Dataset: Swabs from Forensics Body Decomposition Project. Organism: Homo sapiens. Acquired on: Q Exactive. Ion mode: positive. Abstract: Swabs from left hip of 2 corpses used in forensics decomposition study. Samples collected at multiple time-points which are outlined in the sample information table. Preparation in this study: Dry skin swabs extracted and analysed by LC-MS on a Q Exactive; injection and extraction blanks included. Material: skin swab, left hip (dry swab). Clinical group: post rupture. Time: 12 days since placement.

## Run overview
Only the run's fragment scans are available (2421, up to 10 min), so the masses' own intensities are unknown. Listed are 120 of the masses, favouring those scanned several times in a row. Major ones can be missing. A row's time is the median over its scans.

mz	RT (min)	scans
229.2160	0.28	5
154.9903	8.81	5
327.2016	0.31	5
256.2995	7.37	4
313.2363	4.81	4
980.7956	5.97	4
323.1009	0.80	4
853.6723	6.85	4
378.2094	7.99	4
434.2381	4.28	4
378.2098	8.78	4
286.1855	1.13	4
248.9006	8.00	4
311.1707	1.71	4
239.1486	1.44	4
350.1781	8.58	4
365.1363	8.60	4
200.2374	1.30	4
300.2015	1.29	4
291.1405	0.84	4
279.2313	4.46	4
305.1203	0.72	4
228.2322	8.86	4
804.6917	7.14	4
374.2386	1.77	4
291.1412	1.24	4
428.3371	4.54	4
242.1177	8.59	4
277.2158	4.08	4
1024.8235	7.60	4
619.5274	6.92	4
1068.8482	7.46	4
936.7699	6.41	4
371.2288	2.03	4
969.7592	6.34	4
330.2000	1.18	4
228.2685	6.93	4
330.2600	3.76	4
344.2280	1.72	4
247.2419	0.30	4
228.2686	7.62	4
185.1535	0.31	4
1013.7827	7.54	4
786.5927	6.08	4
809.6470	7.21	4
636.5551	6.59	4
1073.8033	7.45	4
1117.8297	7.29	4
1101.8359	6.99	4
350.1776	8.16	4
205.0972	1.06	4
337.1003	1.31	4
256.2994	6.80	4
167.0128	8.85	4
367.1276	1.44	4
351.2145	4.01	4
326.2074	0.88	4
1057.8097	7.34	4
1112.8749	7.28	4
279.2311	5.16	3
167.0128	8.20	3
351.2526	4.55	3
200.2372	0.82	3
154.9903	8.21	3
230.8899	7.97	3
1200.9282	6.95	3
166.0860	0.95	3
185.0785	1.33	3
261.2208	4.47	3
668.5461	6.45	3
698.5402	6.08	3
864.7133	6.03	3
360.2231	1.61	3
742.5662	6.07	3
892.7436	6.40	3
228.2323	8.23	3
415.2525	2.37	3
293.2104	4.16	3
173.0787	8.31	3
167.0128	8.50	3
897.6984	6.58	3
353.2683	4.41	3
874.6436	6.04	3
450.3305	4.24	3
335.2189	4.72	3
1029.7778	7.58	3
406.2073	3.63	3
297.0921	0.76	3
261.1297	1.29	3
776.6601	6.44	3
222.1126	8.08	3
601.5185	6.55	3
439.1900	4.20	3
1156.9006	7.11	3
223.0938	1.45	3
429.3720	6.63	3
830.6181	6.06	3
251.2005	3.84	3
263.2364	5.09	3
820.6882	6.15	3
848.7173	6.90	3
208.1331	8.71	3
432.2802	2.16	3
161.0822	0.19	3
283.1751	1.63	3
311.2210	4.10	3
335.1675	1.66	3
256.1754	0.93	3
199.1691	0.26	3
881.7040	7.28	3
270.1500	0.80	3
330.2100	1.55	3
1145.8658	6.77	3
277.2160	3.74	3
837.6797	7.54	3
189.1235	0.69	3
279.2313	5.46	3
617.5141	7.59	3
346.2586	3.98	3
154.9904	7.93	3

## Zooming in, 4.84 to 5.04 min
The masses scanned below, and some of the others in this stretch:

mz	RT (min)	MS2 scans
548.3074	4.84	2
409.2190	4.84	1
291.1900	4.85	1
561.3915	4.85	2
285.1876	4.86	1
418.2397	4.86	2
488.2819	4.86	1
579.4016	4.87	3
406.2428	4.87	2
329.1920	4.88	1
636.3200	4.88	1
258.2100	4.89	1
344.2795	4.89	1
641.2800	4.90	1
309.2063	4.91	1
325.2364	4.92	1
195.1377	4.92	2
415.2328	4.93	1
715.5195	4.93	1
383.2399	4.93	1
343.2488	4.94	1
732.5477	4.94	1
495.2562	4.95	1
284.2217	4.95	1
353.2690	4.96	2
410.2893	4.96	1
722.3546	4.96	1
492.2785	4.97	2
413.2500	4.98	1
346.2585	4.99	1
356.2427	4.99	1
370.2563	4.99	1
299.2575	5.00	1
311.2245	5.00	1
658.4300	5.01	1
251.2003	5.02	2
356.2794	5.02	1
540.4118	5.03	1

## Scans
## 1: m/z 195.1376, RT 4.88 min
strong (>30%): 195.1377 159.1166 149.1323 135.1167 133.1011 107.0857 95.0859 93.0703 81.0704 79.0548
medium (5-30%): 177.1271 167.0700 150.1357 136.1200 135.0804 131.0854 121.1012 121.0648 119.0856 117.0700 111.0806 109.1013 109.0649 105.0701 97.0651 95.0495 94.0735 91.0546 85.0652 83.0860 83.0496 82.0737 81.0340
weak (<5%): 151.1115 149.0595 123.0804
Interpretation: The ion is C12H19O2+. (p = 1.00).
Peaks:
  m/z 79.0548 C6H7+
  m/z 81.0340 C5H5O+
  m/z 81.0704 C6H9+
  m/z 83.0496 C5H7O+
  m/z 83.0860 C6H11+
  m/z 85.0652 C5H9O+
  m/z 91.0546 C7H7+
  m/z 93.0703 C7H9+
  m/z 95.0495 C6H7O+
  m/z 95.0859 C7H11+
  m/z 97.0651 C6H9O+
  m/z 105.0701 C8H9+
  m/z 107.0857 C8H11+
  m/z 109.0649 C7H9O+
  m/z 109.1013 C8H13+
  m/z 111.0806 C7H11O+
  m/z 117.0700 C9H9+
  m/z 119.0856 C9H11+
  m/z 121.0648 C8H9O+
  m/z 123.0804 C8H11O+
  m/z 131.0854 C10H11+
  m/z 135.0804 C9H11O+
  m/z 135.1167 C10H15+
  m/z 149.1323 C11H17+
  m/z 151.1115 C10H15O+
  m/z 159.1166 C12H15+
  m/z 177.1271 C12H17O+
  m/z 195.1377 precursor

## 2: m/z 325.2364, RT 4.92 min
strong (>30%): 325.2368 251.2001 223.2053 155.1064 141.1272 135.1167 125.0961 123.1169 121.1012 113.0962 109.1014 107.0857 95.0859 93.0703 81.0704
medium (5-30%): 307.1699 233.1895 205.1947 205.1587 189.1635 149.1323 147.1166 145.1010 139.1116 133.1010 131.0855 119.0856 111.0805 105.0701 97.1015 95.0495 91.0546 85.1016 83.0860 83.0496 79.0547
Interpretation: The ion is C19H33O4+. (p = 0.99).
Peaks:
  m/z 79.0547 C6H7+
  m/z 81.0704 C6H9+
  m/z 83.0496 C5H7O+
  m/z 83.0860 C6H11+
  m/z 85.1016 C6H13+
  m/z 91.0546 C7H7+
  m/z 93.0703 C7H9+
  m/z 95.0495 C6H7O+
  m/z 95.0859 C7H11+
  m/z 97.1015 C7H13+
  m/z 105.0701 C8H9+
  m/z 107.0857 C8H11+
  m/z 109.1014 C8H13+
  m/z 111.0805 C7H11O+
  m/z 113.0962 C7H13O+
  m/z 119.0856 C9H11+
  m/z 123.1169 C9H15+
  m/z 125.0961 C8H13O+
  m/z 131.0855 C10H11+
  m/z 135.1167 C10H15+
  m/z 139.1116 C9H15O+
  m/z 141.1272 C9H17O+
  m/z 145.1010 C11H13+
  m/z 147.1166 C11H15+
  m/z 149.1323 C11H17+
  m/z 155.1064 C9H15O2+
  m/z 189.1635 C14H21+
  m/z 205.1587 C14H21O+
  m/z 205.1947 C15H25+
  m/z 223.2053 C15H27O+
  m/z 233.1895 C16H25O+
  m/z 251.2001 C16H27O2+
  m/z 325.2368 precursor

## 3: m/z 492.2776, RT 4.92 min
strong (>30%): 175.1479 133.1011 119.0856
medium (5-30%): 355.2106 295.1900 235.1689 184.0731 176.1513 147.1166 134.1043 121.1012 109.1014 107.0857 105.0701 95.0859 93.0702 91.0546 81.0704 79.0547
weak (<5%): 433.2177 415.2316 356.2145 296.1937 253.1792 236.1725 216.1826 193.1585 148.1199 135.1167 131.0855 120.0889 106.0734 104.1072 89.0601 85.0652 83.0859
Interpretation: Likely formula C23H38O10 ([M+NH4]+, ion C23H42NO10+). (p = 0.96). Likely class: Carboxylic acids and derivatives.
Peaks:
  m/z 79.0547 C6H7+
  m/z 81.0704 C6H9+
  m/z 91.0546 C7H7+
  m/z 93.0702 C7H9+
  m/z 95.0859 C7H11+
  m/z 105.0701 C8H9+
  m/z 107.0857 C8H11+
  m/z 109.1014 C8H13+
  m/z 119.0856 C9H11+
  m/z 147.1166 C11H15+
  m/z 175.1479 C13H19+
  m/z 235.1689 C15H23O2+
  m/z 295.1900 C17H27O4+
  m/z 355.2106 C19H31O6+
  m/z 415.2316 C21H35O8+

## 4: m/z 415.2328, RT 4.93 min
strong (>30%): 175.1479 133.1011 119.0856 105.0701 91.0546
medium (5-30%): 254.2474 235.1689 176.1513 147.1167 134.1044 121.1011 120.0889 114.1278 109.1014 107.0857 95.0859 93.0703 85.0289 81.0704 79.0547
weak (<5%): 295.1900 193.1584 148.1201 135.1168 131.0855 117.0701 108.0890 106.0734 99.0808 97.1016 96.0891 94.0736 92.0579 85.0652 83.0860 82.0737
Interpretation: Likely formula C21H34O8 ([M+H]+, ion C21H35O8+). (p = 0.87).
Peaks:
  m/z 79.0547 C6H7+
  m/z 81.0704 C6H9+
  m/z 85.0289 C4H5O2+
  m/z 85.0652 C5H9O+
  m/z 91.0546 C7H7+
  m/z 93.0703 C7H9+
  m/z 95.0859 C7H11+
  m/z 105.0701 C8H9+
  m/z 107.0857 C8H11+
  m/z 109.1014 C8H13+
  m/z 119.0856 C9H11+
  m/z 147.1167 C11H15+
  m/z 175.1479 C13H19+
  m/z 235.1689 C15H23O2+
Ranked candidates for C21H34O8 [M+H]+:
  CC(=O)OC(C)C=CC1=C(C)CC(OC2OC(CO)C(O)C(O)C2O)CC1(C)C (in silico) 0.11
  not listed 0.89

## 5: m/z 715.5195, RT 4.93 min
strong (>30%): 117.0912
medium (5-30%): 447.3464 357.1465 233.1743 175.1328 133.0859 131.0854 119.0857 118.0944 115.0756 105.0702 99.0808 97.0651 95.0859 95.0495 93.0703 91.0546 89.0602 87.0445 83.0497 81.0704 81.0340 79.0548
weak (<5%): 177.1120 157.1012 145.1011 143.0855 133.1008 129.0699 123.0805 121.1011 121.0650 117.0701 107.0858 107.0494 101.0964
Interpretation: [M+H]+ of C36H74O13; best candidate, uncertain: PPG (12), CC(O)COC(C)COC(C)COC(C)COC(C)COC(C)COC(C)COC(C)COC(C)COC(C)COC(C)COC(C)CO. (p = 0.63). Likely class: Organooxygen compounds. This scan alone may not settle the call.
Peaks:
  m/z 79.0548 C6H7+
  m/z 81.0340 C5H5O+
  m/z 81.0704 C6H9+
  m/z 83.0497 C5H7O+
  m/z 87.0445 C4H7O2+
  m/z 89.0602 C4H9O2+
  m/z 91.0546 C7H7+
  m/z 93.0703 C7H9+
  m/z 95.0495 C6H7O+
  m/z 95.0859 C7H11+
  m/z 97.0651 C6H9O+
  m/z 99.0808 C6H11O+
  m/z 105.0702 C8H9+
  m/z 107.0858 C8H11+
  m/z 115.0756 C6H11O2+
  m/z 117.0701 C9H9+
  m/z 117.0912 C6H13O2+
  m/z 119.0857 C9H11+
  m/z 129.0699 C10H9+
  m/z 131.0854 C10H11+
  m/z 175.1328 C9H19O3+
  m/z 177.1120 C8H17O4+
  m/z 233.1743 C12H25O4+
Ranked candidates for C36H74O13 [M+H]+:
  PPG (12), CC(O)COC(C)COC(C)COC(C)COC(C)COC(C)COC(C)COC(C)COC(C)COC(C)COC(C)COC(C)CO 0.63
  not listed 0.37

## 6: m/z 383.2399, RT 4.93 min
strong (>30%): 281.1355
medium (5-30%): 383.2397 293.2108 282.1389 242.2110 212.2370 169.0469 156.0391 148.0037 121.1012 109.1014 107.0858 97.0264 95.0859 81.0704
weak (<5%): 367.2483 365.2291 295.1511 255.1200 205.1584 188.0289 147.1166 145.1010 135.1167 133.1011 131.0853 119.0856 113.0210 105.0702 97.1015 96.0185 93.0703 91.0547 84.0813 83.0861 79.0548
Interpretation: Likely formula C19H36O6 ([M+Na]+, ion C19H36NaO6+). This ion alone may not settle the call. (p = 0.79).
Peaks:
  m/z 79.0548 C6H7+
  m/z 81.0704 C6H9+
  m/z 93.0703 C7H9+
  m/z 95.0859 C7H11+
  m/z 97.0264 C3H6NaO2+
  m/z 105.0702 C8H9+
  m/z 107.0858 C8H11+
  m/z 109.1014 C8H13+
  m/z 169.0469 C6H10NaO4+
  m/z 281.1355 C13H22NaO5+
  m/z 365.2291 C19H34NaO5+
  m/z 383.2397 precursor

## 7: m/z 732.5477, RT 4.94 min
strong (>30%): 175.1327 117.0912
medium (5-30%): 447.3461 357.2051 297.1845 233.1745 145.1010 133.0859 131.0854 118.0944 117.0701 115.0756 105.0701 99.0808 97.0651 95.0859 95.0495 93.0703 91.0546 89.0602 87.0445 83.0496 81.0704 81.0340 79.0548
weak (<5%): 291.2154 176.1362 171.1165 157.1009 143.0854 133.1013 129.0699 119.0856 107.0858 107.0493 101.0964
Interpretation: Elutes with scan 5, and the two masses fit one molecule, C36H74O13, as [M+H]+ there and [M+NH4]+ here. [M+NH4]+ of C36H74O13; best candidate, uncertain: PPG (12), CC(O)COC(C)COC(C)COC(C)COC(C)COC(C)COC(C)COC(C)COC(C)COC(C)COC(C)COC(C)CO. (p = 0.66). Likely class: Organooxygen compounds.
Peaks:
  m/z 79.0548 C6H7+
  m/z 81.0340 C5H5O+
  m/z 81.0704 C6H9+
  m/z 83.0496 C5H7O+
  m/z 87.0445 C4H7O2+
  m/z 89.0602 C4H9O2+
  m/z 91.0546 C7H7+
  m/z 93.0703 C7H9+
  m/z 95.0495 C6H7O+
  m/z 95.0859 C7H11+
  m/z 97.0651 C6H9O+
  m/z 99.0808 C6H11O+
  m/z 101.0964 C6H13O+
  m/z 105.0701 C8H9+
  m/z 107.0858 C8H11+
  m/z 115.0756 C6H11O2+
  m/z 117.0701 C9H9+
  m/z 117.0912 C6H13O2+
  m/z 119.0856 C9H11+
  m/z 129.0699 C10H9+
  m/z 131.0854 C10H11+
  m/z 145.1010 C11H13+
  m/z 157.1009 C12H13+
  m/z 171.1165 C13H15+
  m/z 175.1327 C9H19O3+
  m/z 233.1745 C12H25O4+
  m/z 297.1845 C20H25O2+
  m/z 357.2051 C22H29O4+
Ranked candidates for C36H74O13 [M+NH4]+:
  PPG (12), CC(O)COC(C)COC(C)COC(C)COC(C)COC(C)COC(C)COC(C)COC(C)COC(C)COC(C)COC(C)CO 0.66
  OCCCOCCCOCCCOCCCOCCCOCCCOCCCOCCCOCCCOCCCOCCCOCCCO 0.05
  not listed 0.29

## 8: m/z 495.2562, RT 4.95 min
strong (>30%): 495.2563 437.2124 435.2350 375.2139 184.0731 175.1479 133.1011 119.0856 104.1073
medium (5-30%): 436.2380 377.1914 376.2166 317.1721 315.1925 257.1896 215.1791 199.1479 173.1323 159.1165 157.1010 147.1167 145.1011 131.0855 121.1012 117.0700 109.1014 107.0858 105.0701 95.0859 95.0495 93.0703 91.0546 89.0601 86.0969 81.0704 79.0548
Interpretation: Precursor loses C2H4O2 to 435.2350, C6H12O6 to 315.1925. Small ions: 173.1323 C13H17+, 159.1165 C12H15+, 157.1010 C12H13+, 147.1167 C11H15+, 145.1011 C11H13+, 131.0855 C10H11+, 119.0856 C9H11+, 117.0700 C9H9+, 109.1014 C8H13+, 107.0858 C8H11+, 105.0701 C8H9+, 104.1073 C5H14NO+, 95.0859 C7H11+, 95.0495 C6H7O+, 93.0703 C7H9+, 91.0546 C7H7+, 89.0601 C4H9O2+, 86.0969 C5H12N+, 81.0704 C6H9+, 79.0548 C6H7+. Possible markers: 104.1073 (choline), 91.0546 (benzyl or tropylium), 89.0601 (polyethylene glycol unit).

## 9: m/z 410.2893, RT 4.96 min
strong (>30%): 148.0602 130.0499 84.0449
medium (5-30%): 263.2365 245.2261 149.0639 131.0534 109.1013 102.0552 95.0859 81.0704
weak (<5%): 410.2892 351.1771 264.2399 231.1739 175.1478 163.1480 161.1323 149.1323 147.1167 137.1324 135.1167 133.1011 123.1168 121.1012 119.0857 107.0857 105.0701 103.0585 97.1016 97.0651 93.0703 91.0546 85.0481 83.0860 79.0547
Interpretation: Likely formula C23H39NO5 ([M+H]+, ion C23H40NO5+). (p = 0.98).
Peaks:
  m/z 81.0704 C6H9+
  m/z 84.0449 C4H6NO+
  m/z 93.0703 C7H9+
  m/z 95.0859 C7H11+
  m/z 102.0552 C4H8NO2+
  m/z 107.0857 C8H11+
  m/z 109.1013 C8H13+
  m/z 123.1168 C9H15+
  m/z 130.0499 C5H8NO3+
  m/z 148.0602 C5H10NO4+
  m/z 245.2261 C18H29+
  m/z 263.2365 C18H31O+
  m/z 410.2892 precursor

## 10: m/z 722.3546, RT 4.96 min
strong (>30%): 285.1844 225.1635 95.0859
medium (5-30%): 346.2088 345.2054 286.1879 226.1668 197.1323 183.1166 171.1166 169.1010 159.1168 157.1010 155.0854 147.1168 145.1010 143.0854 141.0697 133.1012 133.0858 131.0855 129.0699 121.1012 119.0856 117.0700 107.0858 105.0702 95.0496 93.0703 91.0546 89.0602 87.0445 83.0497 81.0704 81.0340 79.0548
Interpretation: Small ions: 171.1166 C13H15+, 169.1010 C13H13+, 159.1168 C12H15+, 157.1010 C12H13+, 155.0854 C12H11+, 147.1168 C11H15+, 145.1010 C11H13+, 143.0854 C11H11+, 141.0697 C11H9+, 131.0855 C10H11+, 129.0699 C10H9+, 119.0856 C9H11+, 117.0700 C9H9+, 107.0858 C8H11+, 105.0702 C8H9+, 95.0859 C7H11+, 95.0496 C6H7O+, 93.0703 C7H9+, 91.0546 C7H7+, 89.0602 C4H9O2+, 87.0445 C4H7O2+, 83.0497 C5H7O+, 81.0704 C6H9+, 81.0340 C5H5O+, 79.0548 C6H7+. Possible markers: 91.0546 (benzyl or tropylium), 89.0602 (polyethylene glycol unit).

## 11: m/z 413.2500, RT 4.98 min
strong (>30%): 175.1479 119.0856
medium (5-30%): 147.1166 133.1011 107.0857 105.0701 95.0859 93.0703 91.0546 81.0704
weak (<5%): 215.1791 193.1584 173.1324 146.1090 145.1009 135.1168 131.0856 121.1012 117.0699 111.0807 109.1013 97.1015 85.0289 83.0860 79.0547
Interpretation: Likely formula C22H36O7 ([M+H]+, ion C22H37O7+). (p = 0.81).
Peaks:
  m/z 81.0704 C6H9+
  m/z 91.0546 C7H7+
  m/z 93.0703 C7H9+
  m/z 95.0859 C7H11+
  m/z 105.0701 C8H9+
  m/z 107.0857 C8H11+
  m/z 119.0856 C9H11+
  m/z 147.1166 C11H15+
  m/z 175.1479 C13H19+

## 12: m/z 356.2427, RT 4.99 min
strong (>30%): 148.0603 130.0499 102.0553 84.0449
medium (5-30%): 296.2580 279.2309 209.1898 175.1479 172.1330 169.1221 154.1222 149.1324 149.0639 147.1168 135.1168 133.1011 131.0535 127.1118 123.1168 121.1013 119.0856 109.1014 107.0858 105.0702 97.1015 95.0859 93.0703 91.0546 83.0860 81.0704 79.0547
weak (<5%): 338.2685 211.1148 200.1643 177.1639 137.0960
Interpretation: Tentatively the lipid FA 14:1 amide of glutamic acid (C19H33NO5, [M+H]+). (p = 0.64).
Peaks:
  m/z 79.0547 C6H7+
  m/z 81.0704 C6H9+
  m/z 83.0860 C6H11+
  m/z 84.0449 C4H6NO+
  m/z 91.0546 C7H7+
  m/z 93.0703 C7H9+
  m/z 95.0859 C7H11+
  m/z 97.1015 C7H13+
  m/z 102.0553 C4H8NO2+
  m/z 105.0702 C8H9+
  m/z 107.0858 C8H11+
  m/z 109.1014 C8H13+
  m/z 119.0856 C9H11+
  m/z 123.1168 C9H15+
  m/z 127.1118 C8H15O+
  m/z 130.0499 C5H8NO3+
  m/z 135.1168 C10H15+
  m/z 137.0960 C9H13O+
  m/z 147.1168 C11H15+
  m/z 148.0603 C5H10NO4+
  m/z 149.1324 C11H17+
  m/z 154.1222 C9H16NO+
  m/z 169.1221 C10H17O2+
  m/z 172.1330 C9H18NO2+
  m/z 175.1479 C13H19+
  m/z 177.1639 C13H21+
  m/z 200.1643 C11H22NO2+
  m/z 209.1898 C14H25O+

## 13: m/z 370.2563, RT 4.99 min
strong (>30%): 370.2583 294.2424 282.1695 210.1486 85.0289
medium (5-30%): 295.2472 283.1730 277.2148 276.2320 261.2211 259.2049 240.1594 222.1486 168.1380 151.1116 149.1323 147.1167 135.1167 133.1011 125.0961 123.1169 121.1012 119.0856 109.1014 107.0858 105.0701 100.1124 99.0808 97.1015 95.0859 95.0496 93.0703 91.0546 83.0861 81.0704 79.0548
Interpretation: Best ion formula, uncertain: C20H36NO5+. This ion alone may not settle the call. (p = 0.51).
Peaks:
  m/z 79.0548 C6H7+
  m/z 81.0704 C6H9+
  m/z 83.0861 C6H11+
  m/z 85.0289 C4H5O2+
  m/z 91.0546 C7H7+
  m/z 93.0703 C7H9+
  m/z 95.0496 C6H7O+
  m/z 95.0859 C7H11+
  m/z 97.1015 C7H13+
  m/z 99.0808 C6H11O+
  m/z 100.1124 C6H14N+
  m/z 105.0701 C8H9+
  m/z 107.0858 C8H11+
  m/z 109.1014 C8H13+
  m/z 119.0856 C9H11+
  m/z 123.1169 C9H15+
  m/z 125.0961 C8H13O+
  m/z 135.1167 C10H15+
  m/z 147.1167 C11H15+
  m/z 149.1323 C11H17+
  m/z 151.1116 C10H15O+
  m/z 168.1380 C10H18NO+
  m/z 210.1486 C12H20NO2+
  m/z 222.1486 C13H20NO2+
  m/z 240.1594 C13H22NO3+
  m/z 259.2049 C18H27O+
  m/z 261.2211 C18H29O+
  m/z 276.2320 C18H30NO+
  m/z 282.1695 C15H24NO4+
  m/z 294.2424 C18H32NO2+
  m/z 370.2583 precursor

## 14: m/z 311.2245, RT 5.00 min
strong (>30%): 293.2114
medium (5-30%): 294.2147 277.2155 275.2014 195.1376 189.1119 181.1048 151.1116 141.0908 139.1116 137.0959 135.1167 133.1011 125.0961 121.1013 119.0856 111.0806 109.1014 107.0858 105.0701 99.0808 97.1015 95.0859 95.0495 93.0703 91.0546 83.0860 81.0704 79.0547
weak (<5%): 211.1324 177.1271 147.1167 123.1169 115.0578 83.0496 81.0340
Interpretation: Small ions: 135.1167 C10H15+, 119.0856 C9H11+, 111.0806 C7H11O+, 109.1014 C8H13+, 107.0858 C8H11+, 105.0701 C8H9+, 99.0808 C6H11O+, 97.1015 C7H13+, 95.0859 C7H11+, 95.0495 C6H7O+, 93.0703 C7H9+, 91.0546 C7H7+, 83.0860 C6H11+, 81.0704 C6H9+, 79.0547 C6H7+.

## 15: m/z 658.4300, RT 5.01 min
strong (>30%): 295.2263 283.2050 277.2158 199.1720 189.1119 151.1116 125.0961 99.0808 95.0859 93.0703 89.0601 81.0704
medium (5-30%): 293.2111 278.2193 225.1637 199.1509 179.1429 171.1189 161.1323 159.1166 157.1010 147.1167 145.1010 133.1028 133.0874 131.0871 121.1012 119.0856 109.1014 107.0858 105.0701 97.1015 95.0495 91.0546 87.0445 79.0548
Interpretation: Tentative formulas, best first: C38H60NO8+ 0.57. The first would be C38H59NO8 as [M+H]+. If C38H60NO8+: peaks explained: 295.2263 C18H31O3+, 293.2111 C18H29O3+, 283.2050 C20H27O+, 277.2158 C18H29O2+, 225.1637 C17H21+, 189.1119 C9H17O4+, 179.1429 C12H19O+, 161.1323 C12H17+, 159.1166 C12H15+, 157.1010 C12H13+, 151.1116 C10H15O+, 147.1167 C11H15+, 145.1010 C11H13+, 125.0961 C8H13O+, 119.0856 C9H11+, 109.1014 C8H13+, 107.0858 C8H11+, 105.0701 C8H9+, 99.0808 C6H11O+, 97.1015 C7H13+, 95.0859 C7H11+, 95.0495 C6H7O+, 93.0703 C7H9+, 91.0546 C7H7+, 87.0445 C4H7O2+, 81.0704 C6H9+, 79.0548 C6H7+.

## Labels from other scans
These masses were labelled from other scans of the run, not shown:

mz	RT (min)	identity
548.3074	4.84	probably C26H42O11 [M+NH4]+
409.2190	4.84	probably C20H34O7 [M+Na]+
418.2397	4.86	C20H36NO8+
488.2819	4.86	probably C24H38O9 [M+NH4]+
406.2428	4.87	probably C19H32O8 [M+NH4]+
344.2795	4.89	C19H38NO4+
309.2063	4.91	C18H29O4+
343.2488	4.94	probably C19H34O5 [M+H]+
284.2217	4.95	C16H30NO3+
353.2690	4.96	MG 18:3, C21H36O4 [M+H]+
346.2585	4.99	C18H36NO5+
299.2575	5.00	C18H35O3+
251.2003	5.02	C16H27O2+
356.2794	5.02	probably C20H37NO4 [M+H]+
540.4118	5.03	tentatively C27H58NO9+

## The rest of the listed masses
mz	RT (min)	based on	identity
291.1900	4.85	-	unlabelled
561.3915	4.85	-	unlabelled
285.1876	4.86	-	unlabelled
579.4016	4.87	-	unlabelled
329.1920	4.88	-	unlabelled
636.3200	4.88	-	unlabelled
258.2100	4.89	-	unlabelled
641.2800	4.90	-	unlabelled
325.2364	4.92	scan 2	C19H33O4+
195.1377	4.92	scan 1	C12H19O2+
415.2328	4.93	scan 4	probably C21H34O8 [M+H]+
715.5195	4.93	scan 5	tentatively PPG (12), C36H74O13 [M+H]+, usually a lab contaminant
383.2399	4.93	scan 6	probably C19H36O6 [M+Na]+
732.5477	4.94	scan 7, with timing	probably [M+NH4]+ of the molecule that gives 715.5195 (tentatively PPG (12)), usually a lab contaminant
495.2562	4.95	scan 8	unlabelled
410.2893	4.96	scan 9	probably C23H39NO5 [M+H]+
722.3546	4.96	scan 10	unlabelled
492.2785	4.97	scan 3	probably C23H38O10 [M+NH4]+
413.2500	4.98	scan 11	probably C22H36O7 [M+H]+
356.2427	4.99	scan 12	tentatively FA 14:1 amide of glutamic acid, C19H33NO5 [M+H]+
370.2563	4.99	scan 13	tentatively C20H36NO5+
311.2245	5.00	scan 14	unlabelled
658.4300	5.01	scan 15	unlabelled

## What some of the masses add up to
- At 4.93 min, 2 masses probably come from one molecule, tentatively PPG (12) (C36H74O13), usually a lab contaminant: 715.5195 [M+H]+ and 732.5477 [M+NH4]+.